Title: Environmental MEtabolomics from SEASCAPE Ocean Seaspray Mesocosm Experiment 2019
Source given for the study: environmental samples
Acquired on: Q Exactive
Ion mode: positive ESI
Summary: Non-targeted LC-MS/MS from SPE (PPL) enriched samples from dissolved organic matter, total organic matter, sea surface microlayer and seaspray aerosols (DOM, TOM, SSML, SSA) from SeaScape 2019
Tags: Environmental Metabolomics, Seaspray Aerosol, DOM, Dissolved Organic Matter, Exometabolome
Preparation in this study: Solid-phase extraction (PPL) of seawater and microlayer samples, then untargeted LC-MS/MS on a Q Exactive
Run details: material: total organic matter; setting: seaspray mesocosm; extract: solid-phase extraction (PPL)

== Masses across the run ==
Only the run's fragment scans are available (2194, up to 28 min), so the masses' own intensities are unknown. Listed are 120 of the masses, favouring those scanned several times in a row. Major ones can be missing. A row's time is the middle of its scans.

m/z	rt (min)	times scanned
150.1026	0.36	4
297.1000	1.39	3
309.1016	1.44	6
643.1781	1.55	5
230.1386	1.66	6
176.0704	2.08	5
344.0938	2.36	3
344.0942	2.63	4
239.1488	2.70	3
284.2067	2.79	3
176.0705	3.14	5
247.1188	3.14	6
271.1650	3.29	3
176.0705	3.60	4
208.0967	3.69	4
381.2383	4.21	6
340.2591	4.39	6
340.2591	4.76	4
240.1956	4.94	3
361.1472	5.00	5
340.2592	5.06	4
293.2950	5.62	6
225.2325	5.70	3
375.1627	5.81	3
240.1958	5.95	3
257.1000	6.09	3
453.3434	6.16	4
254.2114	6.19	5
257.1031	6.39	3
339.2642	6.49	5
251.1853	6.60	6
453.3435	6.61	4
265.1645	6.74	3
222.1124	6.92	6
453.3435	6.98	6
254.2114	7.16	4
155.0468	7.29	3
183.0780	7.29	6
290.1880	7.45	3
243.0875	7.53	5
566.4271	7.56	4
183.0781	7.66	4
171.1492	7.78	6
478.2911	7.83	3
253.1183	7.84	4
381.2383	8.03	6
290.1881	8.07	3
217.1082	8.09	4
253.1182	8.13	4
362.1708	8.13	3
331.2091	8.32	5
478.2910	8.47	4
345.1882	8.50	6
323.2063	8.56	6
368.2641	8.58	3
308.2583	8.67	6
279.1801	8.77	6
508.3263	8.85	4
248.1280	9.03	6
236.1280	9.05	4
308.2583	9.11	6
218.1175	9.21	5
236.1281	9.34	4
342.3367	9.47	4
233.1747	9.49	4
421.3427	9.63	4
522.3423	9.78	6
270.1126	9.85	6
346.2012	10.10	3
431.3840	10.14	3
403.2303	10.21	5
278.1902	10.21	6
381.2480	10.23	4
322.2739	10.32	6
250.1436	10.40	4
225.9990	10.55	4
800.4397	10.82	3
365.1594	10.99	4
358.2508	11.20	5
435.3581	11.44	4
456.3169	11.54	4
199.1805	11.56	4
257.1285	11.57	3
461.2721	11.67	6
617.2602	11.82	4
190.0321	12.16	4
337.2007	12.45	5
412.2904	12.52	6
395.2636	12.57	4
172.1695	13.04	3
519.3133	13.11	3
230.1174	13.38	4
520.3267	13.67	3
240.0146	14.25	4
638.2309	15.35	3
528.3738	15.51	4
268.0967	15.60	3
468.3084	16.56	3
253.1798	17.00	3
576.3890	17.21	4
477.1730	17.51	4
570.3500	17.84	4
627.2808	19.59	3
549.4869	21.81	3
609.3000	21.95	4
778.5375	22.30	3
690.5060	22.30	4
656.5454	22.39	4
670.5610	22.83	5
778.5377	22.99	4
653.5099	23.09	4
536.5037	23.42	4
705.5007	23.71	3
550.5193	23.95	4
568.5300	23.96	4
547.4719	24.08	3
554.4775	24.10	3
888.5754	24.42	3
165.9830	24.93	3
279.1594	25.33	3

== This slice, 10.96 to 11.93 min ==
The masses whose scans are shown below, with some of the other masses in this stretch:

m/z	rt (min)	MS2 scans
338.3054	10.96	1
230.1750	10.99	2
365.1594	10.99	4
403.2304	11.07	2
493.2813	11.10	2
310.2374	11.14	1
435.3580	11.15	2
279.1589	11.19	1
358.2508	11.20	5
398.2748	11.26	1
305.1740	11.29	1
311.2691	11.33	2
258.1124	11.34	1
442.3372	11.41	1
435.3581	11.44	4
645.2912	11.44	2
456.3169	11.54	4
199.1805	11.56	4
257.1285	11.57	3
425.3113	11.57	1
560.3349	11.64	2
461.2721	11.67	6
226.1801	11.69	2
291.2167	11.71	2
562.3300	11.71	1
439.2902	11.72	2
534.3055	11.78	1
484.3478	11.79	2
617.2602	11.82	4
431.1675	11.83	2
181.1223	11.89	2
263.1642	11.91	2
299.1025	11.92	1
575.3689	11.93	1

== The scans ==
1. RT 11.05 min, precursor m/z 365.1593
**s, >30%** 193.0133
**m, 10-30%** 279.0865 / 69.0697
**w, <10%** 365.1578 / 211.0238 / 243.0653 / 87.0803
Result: Ion formula probably C19H25O7+. Confidence 0.83.
Peak formulas, by exact mass:
  365.1578 C19H25O7+ (precursor)
  279.0865 C14H15O6+ (C5H10O lost)
  211.0238 C9H7O6+
  193.0133 C9H5O5+
  69.0697 C5H9+

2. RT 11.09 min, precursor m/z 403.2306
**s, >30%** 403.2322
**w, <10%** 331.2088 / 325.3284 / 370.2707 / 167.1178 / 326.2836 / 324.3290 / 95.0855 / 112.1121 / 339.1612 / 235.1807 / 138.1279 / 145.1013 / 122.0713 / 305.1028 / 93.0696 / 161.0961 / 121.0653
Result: Ion formula probably C24H35O3S+. This scan alone may not settle the call.

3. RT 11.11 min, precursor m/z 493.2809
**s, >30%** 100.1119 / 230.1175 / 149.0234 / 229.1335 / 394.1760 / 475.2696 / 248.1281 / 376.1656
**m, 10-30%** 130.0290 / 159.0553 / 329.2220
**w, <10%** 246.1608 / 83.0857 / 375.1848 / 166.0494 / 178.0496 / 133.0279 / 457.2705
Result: Composition C28H37N4O4+; not identified further. Confidence 0.96.
Peak formulas, by exact mass:
  475.2696 C28H35N4O3+ (H2O lost)
  394.1760 C22H24N3O4+ (C6H13N lost)
  376.1656 C22H22N3O3+
  375.1848 C27H23N2+
  329.2220 C20H29N2O2+
  248.1281 C14H18NO3+
  246.1608 C14H20N3O+
  230.1175 C14H16NO2+
  229.1335 C14H17N2O+
  178.0496 C9H8NO3+
  166.0494 C8H8NO3+
  159.0553 C9H7N2O+
  149.0234 C8H5O3+
  133.0279 C8H5O2+
  100.1119 C6H14N+
  83.0857 C6H11+

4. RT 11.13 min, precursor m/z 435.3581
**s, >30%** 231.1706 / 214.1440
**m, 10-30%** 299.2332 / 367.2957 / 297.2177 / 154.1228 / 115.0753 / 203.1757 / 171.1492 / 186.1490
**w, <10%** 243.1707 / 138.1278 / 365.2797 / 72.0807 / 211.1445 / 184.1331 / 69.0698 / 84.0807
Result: Ion formula probably C26H47N2O3+. Confidence 0.61.
Peak formulas, by exact mass:
  367.2957 C21H39N2O3+ (C5H8 lost)
  365.2797 C21H37N2O3+ (C5H10 lost)
  299.2332 C16H31N2O3+
  297.2177 C16H29N2O3+
  243.1707 C12H23N2O3+
  231.1706 C11H23N2O3+
  214.1440 C11H20NO3+
  211.1445 C11H19N2O2+
  203.1757 C10H23N2O2+
  186.1490 C10H20NO2+
  184.1331 C10H18NO2+
  171.1492 C9H19N2O+
  154.1228 C9H16NO+
  138.1278 C9H16N+
  115.0753 C6H11O2+
  84.0807 C5H10N+
  72.0807 C4H10N+
  69.0698 C5H9+

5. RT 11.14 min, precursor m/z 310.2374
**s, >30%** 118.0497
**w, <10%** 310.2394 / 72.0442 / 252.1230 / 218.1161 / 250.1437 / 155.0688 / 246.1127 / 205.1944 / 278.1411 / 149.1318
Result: C18H32NO3+; most likely C18H31NO3 as [M+H]+. No structure assigned. Confidence 0.76.
Peak formulas, by exact mass:
  310.2394 C18H32NO3+ (precursor)
  118.0497 C4H8NO3+
  72.0442 C3H6NO+
Candidates for C18H31NO3 [M+H]+, with the chance of each:
  CC(C)=CCCC(C)=CCCC(C)=CCNC(CO)C(=O)O (in silico) 0.17
  something else 0.83

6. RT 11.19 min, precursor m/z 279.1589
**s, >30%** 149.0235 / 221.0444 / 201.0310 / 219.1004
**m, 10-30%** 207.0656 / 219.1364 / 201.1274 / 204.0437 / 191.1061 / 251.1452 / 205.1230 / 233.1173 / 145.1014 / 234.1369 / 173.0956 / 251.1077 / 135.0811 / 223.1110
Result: Composition C16H23O4+; not identified further. Confidence 1.00.
Peak formulas, by exact mass:
  233.1173 C14H17O3+ (C2H6O lost)
  207.0656 C11H11O4+ (C5H12 lost)
  205.1230 C13H17O2+ (C3H6O2 lost)
  201.1274 C14H17O+ (C2H6O3 lost)
  191.1061 C12H15O2+ (C4H8O2 lost)
  173.0956 C12H13O+
  149.0235 C8H5O3+
  145.1014 C11H13+
  135.0811 C9H11O+
Candidates for C16H22O4 [M+H]+, with the chance of each:
  Dibutyl phthalate, CCCCOC(=O)c1ccccc1C(=O)OCCCC 0.07
  di-sec-butyl phthalate, CCC(C)OC(=O)c1ccccc1C(=O)OC(C)CC 0.03
  something else 0.90

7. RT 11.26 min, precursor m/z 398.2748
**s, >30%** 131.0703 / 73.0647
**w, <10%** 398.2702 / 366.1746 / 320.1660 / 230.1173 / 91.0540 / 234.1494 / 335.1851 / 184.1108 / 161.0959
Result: C18H40NO8+; most likely C18H36O8 as [M+NH4]+. No structure assigned. Confidence 0.75.
Peak formulas, by exact mass:
  398.2702 C18H40NO8+ (precursor)
  131.0703 C6H11O3+
  73.0647 C4H9O+

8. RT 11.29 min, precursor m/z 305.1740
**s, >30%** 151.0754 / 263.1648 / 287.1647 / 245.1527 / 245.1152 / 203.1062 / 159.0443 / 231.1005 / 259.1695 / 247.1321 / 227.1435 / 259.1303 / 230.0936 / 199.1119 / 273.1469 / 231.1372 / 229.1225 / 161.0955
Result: Ion formula probably C18H25O4+. Confidence 0.84.
Peak formulas, by exact mass:
  287.1647 C18H23O3+ (H2O lost)
  263.1648 C16H23O3+ (C2H2O lost)
  259.1695 C17H23O2+ (CH2O2 lost)
  247.1321 C15H19O3+ (C3H6O lost)
  245.1527 C16H21O2+ (C2H4O2 lost)
  231.1372 C15H19O2+ (C3H6O2 lost)
  230.0936 C14H14O3+•
  229.1225 C15H17O2+ (C3H8O2 lost)
  227.1435 C16H19O+ (C2H6O3 lost)
  203.1062 C13H15O2+
  199.1119 C14H15O+
  161.0955 C11H13O+
  159.0443 C10H7O2+
  151.0754 C9H11O2+

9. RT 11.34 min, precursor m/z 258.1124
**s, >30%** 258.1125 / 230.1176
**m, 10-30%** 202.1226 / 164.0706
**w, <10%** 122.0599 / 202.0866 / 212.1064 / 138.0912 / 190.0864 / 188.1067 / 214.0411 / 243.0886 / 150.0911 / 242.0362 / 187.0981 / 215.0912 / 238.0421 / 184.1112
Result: C15H16NO3+; most likely C15H15NO3 as [M+H]+. No structure assigned. Confidence 0.78.
Peak formulas, by exact mass:
  258.1125 C15H16NO3+ (precursor)
  230.1176 C14H16NO2+ (CO lost)
  212.1064 C14H14NO+ (CH2O2 lost)
  202.1226 C13H16NO+ (C2O2 lost)
  202.0866 C12H12NO2+ (C3H4O lost)
  190.0864 C11H12NO2+ (C4H4O lost)
  188.1067 C12H14NO+ (C3H2O2 lost)
  184.1112 C13H14N+ (C2H2O3 lost)
  164.0706 C9H10NO2+ (C6H6O lost)
  150.0911 C9H12NO+
  138.0912 C8H12NO+
  122.0599 C7H8NO+

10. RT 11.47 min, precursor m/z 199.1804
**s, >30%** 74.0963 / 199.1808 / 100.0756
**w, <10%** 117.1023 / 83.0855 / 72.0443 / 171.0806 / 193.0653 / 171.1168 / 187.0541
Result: C11H23N2O+; most likely C11H22N2O as [M+H]+. No structure assigned. Confidence 0.96. Likely class: Organic carbonic acids and derivatives.
Peak formulas, by exact mass:
  199.1808 C11H23N2O+ (precursor)
  117.1023 C5H13N2O+ (C6H10 lost)
  100.0756 C5H10NO+ (C6H13N lost)
  83.0855 C6H11+
  74.0963 C4H12N+
Candidates for C11H22N2O [M+H]+, with the chance of each:
  3-cyclohexyl-1,1-diethylurea, CCN(CC)C(=O)NC1CCCCC1 0.46
  something else 0.54

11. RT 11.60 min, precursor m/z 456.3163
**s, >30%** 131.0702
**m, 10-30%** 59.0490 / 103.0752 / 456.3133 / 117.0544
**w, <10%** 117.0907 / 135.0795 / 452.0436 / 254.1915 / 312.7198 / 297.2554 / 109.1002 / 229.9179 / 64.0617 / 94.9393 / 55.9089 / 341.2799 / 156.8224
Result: C21H46NO9+; most likely C21H42O9 as [M+NH4]+. No structure assigned. Confidence 0.96.
Peak formulas, by exact mass:
  456.3133 C21H46NO9+ (precursor)
  135.0795 C9H11O+
  131.0702 C6H11O3+
  117.0907 C6H13O2+
  117.0544 C5H9O3+
  103.0752 C5H11O2+
  59.0490 C3H7O+
Candidates for C21H42O9 [M+NH4]+, with the chance of each:
  CC(O)COC(C)COC(C)COC(C)COC(C)COC(C)COC(C)C(=O)O (in silico) 0.15
  CC(O)COC(C)COC(C)COC(C)COC(C)COC(C)COCCC(=O)O 0.05
  something else 0.80

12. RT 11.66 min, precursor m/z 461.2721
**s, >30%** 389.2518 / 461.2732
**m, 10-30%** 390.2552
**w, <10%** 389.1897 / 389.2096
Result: C21H42NaO9+; most likely C21H42O9 as [M+Na]+. No structure assigned. Confidence 0.78.
Peak formulas, by exact mass:
  461.2732 C21H42NaO9+ (precursor)
  389.2518 C18H38NaO7+ (C3H4O2 lost)
Candidates for C21H42O9 [M+Na]+, with the chance of each:
  CC(O)COC(C)COC(C)COC(C)COC(C)COC(C)COCCC(=O)O 0.24
  CC(O)COC(C)COC(C)COC(C)COC(C)COC(C)COC(C)C(=O)O (in silico) 0.11
  something else 0.65

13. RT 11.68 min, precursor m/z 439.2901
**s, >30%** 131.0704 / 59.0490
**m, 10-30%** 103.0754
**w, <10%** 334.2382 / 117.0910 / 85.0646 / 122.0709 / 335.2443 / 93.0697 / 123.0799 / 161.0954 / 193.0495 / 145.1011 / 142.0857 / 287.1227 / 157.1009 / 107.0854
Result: Comes out with scan 12, and together they fit one molecule, C21H42O9, as [M+Na]+ there and [M+H]+ here. That would make the ion C21H43O9+.
Peak formulas, by exact mass:
  131.0704 C6H11O3+
  117.0910 C6H13O2+
  103.0754 C5H11O2+
  85.0646 C5H9O+
  59.0490 C3H7O+
Candidates for C21H42O9 [M+H]+, with the chance of each:
  CC(O)COC(C)COC(C)COC(C)COC(C)COC(C)COC(C)C(=O)O (in silico) 0.17
  CC(O)COC(C)COC(C)COC(C)COC(C)COC(C)COCCC(=O)O 0.08
  something else 0.75

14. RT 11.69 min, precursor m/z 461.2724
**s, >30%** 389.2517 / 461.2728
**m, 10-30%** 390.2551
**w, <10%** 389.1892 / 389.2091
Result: C21H42NaO9+; most likely C21H42O9 as [M+Na]+. No structure assigned. Confidence 0.78.
Peak formulas, by exact mass:
  461.2728 C21H42NaO9+ (precursor)
  389.2517 C18H38NaO7+ (C3H4O2 lost)
Candidates for C21H42O9 [M+Na]+, with the chance of each:
  CC(O)COC(C)COC(C)COC(C)COC(C)COC(C)COCCC(=O)O 0.24
  CC(O)COC(C)COC(C)COC(C)COC(C)COC(C)COC(C)C(=O)O (in silico) 0.11
  something else 0.65

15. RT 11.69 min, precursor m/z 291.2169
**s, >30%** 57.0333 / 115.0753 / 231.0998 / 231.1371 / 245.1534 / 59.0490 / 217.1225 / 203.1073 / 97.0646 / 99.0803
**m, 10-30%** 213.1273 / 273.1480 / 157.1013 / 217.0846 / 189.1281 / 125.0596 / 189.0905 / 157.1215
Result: C15H31O5+; most likely C15H30O5 as [M+H]+. No structure assigned. Confidence 0.91.
Peak formulas, by exact mass:
  189.1281 C13H17O+
  157.1215 C9H17O2+
  157.1013 C12H13+
  125.0596 C7H9O2+
  115.0753 C6H11O2+
  99.0803 C6H11O+
  97.0646 C6H9O+
  59.0490 C3H7O+
  57.0333 C3H5O+
Candidates, with the chance of each:
  C=CCOCC(C)OCC(C)OCC(C)OCC(C)O as [M+H]+ 0.24
  2-[2-[2-(2-prop-2-enoxypropoxy)propoxy]propoxy]propan-1-ol, C=CCOC(C)COC(C)COC(C)COC(C)CO as [M+H]+ 0.08
  PPG (5), CC(O)COC(C)COC(C)COC(C)COC(C)CO as [M+H-H2O]+ 0.04
  something else 0.64

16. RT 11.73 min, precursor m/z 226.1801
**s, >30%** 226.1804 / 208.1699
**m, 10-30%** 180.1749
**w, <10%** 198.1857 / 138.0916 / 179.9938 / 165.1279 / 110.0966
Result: C13H24NO2+; most likely C13H23NO2 as [M+H]+. No structure assigned. Confidence 0.86.
Peak formulas, by exact mass:
  226.1804 C13H24NO2+ (precursor)
  208.1699 C13H22NO+ (H2O lost)
  198.1857 C12H24NO+ (CO lost)
  180.1749 C12H22N+ (CH2O2 lost)
  138.0916 C8H12NO+ (C5H12O lost)

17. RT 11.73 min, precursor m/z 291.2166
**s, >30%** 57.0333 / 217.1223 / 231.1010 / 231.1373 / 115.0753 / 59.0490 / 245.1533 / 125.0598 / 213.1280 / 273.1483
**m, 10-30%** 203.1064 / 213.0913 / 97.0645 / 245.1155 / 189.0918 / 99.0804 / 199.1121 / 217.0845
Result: C15H31O5+; most likely C15H30O5 as [M+H]+. No structure assigned.

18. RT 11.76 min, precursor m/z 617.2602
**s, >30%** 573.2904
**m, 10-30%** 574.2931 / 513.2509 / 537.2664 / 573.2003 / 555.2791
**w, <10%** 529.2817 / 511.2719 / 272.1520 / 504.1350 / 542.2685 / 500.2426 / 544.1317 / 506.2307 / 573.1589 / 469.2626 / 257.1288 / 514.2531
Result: Composition C33H37N4O8+; not identified further. This scan alone may not settle the call. Much of the strong signal is not assigned to this ion.

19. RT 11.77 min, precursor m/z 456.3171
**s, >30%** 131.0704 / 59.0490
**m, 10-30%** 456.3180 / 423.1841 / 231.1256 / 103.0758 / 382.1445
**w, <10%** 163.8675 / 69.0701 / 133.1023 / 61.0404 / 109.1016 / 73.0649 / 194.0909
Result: C21H46NO9+; most likely C21H42O9 as [M+NH4]+. No structure assigned. This scan alone may not settle the call. Confidence 0.89.
Peak formulas, by exact mass:
  456.3180 C21H46NO9+ (precursor)
  231.1256 C14H17NO2+•
  131.0704 C6H11O3+
  109.1016 C8H13+
  103.0758 C5H11O2+
  73.0649 C4H9O+
  69.0701 C5H9+
  59.0490 C3H7O+
Candidates for C21H42O9 [M+NH4]+, with the chance of each:
  CC(O)COC(C)COC(C)COC(C)COC(C)COC(C)COC(C)C(=O)O (in silico) 0.11
  CC(O)COC(C)COC(C)COC(C)COC(C)COC(C)COCCC(=O)O 0.04
  something else 0.85

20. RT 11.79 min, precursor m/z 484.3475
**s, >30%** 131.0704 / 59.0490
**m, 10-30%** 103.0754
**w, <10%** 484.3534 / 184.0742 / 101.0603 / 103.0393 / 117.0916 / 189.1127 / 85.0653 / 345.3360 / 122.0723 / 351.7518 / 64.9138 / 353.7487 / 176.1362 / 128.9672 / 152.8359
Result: C23H50NO9+; most likely C23H46O9 as [M+NH4]+. No structure assigned. Confidence 0.91.
Peak formulas, by exact mass:
  484.3534 C23H50NO9+ (precursor)
  131.0704 C6H11O3+
  117.0916 C6H13O2+
  103.0754 C5H11O2+
  103.0393 C4H7O3+
  101.0603 C5H9O2+
  59.0490 C3H7O+

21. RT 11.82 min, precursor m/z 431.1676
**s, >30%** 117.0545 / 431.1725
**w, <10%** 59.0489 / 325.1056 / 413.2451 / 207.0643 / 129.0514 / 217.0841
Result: Low-mass fragments fit 117.0545 C5H9O3+, 59.0489 C3H7O+.

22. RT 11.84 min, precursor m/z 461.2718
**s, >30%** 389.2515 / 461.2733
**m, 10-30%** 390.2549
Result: C21H42NaO9+; most likely C21H42O9 as [M+Na]+. No structure assigned. Confidence 0.78.
Peak formulas, by exact mass:
  461.2733 C21H42NaO9+ (precursor)
  389.2515 C18H38NaO7+ (C3H4O2 lost)
Candidates for C21H42O9 [M+Na]+, with the chance of each:
  CC(O)COC(C)COC(C)COC(C)COC(C)COC(C)COCCC(=O)O 0.24
  CC(O)COC(C)COC(C)COC(C)COC(C)COC(C)COC(C)C(=O)O (in silico) 0.11
  something else 0.65

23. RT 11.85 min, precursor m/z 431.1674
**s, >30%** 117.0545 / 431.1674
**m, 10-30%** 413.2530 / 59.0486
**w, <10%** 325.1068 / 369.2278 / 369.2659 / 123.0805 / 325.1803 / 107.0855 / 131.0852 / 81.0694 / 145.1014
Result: Formula candidates: C21H28NaO8+ 0.40. Low-mass fragments fit 145.1014 C11H13+, 131.0852 C10H11+, 123.0805 C8H11O+, 117.0545 C5H9O3+, 107.0855 C8H11+, 81.0694 C6H9+.

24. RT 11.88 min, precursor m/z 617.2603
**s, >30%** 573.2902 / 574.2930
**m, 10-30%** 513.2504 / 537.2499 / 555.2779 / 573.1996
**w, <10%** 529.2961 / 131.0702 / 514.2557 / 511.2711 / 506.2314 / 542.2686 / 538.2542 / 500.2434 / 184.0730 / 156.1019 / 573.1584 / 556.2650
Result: Composition C33H37N4O8+; not identified further. This scan alone may not settle the call. Much of the strong signal is not assigned to this ion.

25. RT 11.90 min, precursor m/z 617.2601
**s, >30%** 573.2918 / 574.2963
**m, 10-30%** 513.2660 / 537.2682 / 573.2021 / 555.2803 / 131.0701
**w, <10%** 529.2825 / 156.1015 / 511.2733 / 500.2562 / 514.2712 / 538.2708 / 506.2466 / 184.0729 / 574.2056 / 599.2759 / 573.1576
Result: Composition C33H37N4O8+; not identified further. This scan alone may not settle the call. Much of the strong signal is not assigned to this ion.

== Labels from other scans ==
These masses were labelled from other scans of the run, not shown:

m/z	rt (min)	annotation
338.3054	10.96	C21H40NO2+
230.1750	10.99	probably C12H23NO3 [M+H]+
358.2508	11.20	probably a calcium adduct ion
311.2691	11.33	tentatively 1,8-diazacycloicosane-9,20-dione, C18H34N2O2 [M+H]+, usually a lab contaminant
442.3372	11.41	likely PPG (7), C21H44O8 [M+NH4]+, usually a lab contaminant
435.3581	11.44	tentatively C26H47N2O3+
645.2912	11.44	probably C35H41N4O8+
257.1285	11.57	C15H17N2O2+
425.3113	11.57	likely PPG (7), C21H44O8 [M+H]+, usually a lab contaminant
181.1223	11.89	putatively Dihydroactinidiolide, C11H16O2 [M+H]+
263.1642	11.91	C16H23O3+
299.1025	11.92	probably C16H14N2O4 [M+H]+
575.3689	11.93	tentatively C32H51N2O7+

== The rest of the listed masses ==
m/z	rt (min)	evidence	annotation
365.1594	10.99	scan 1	tentatively C19H25O7+
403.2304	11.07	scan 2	tentatively C24H35O3S+
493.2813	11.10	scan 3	C28H37N4O4+
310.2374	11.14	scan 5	probably C18H31NO3 [M+H]+
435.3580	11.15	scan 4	tentatively C26H47N2O3+
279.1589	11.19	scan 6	C16H23O4+
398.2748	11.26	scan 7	probably C18H36O8 [M+NH4]+
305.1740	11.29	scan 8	tentatively C18H25O4+
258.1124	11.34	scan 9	probably C15H15NO3 [M+H]+
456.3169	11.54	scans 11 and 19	probably C21H42O9 [M+NH4]+
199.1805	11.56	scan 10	probably C11H22N2O [M+H]+
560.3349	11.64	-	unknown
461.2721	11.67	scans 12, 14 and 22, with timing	probably [M+Na]+ of the molecule that gives 439.2902 (C21H42O9)
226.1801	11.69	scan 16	probably C13H23NO2 [M+H]+
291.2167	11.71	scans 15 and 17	probably C15H30O5 [M+H]+
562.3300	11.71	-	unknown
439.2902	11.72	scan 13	probably C21H42O9 [M+H]+
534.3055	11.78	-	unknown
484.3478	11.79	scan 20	probably C23H46O9 [M+NH4]+
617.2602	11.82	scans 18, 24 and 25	probably C33H37N4O8+ (the spectrum may be mixed)
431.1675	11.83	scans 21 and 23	unknown

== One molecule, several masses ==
- At 11.72 min, 2 masses probably come from one molecule, C21H42O9: 439.2902 [M+H]+ and 461.2721 [M+Na]+.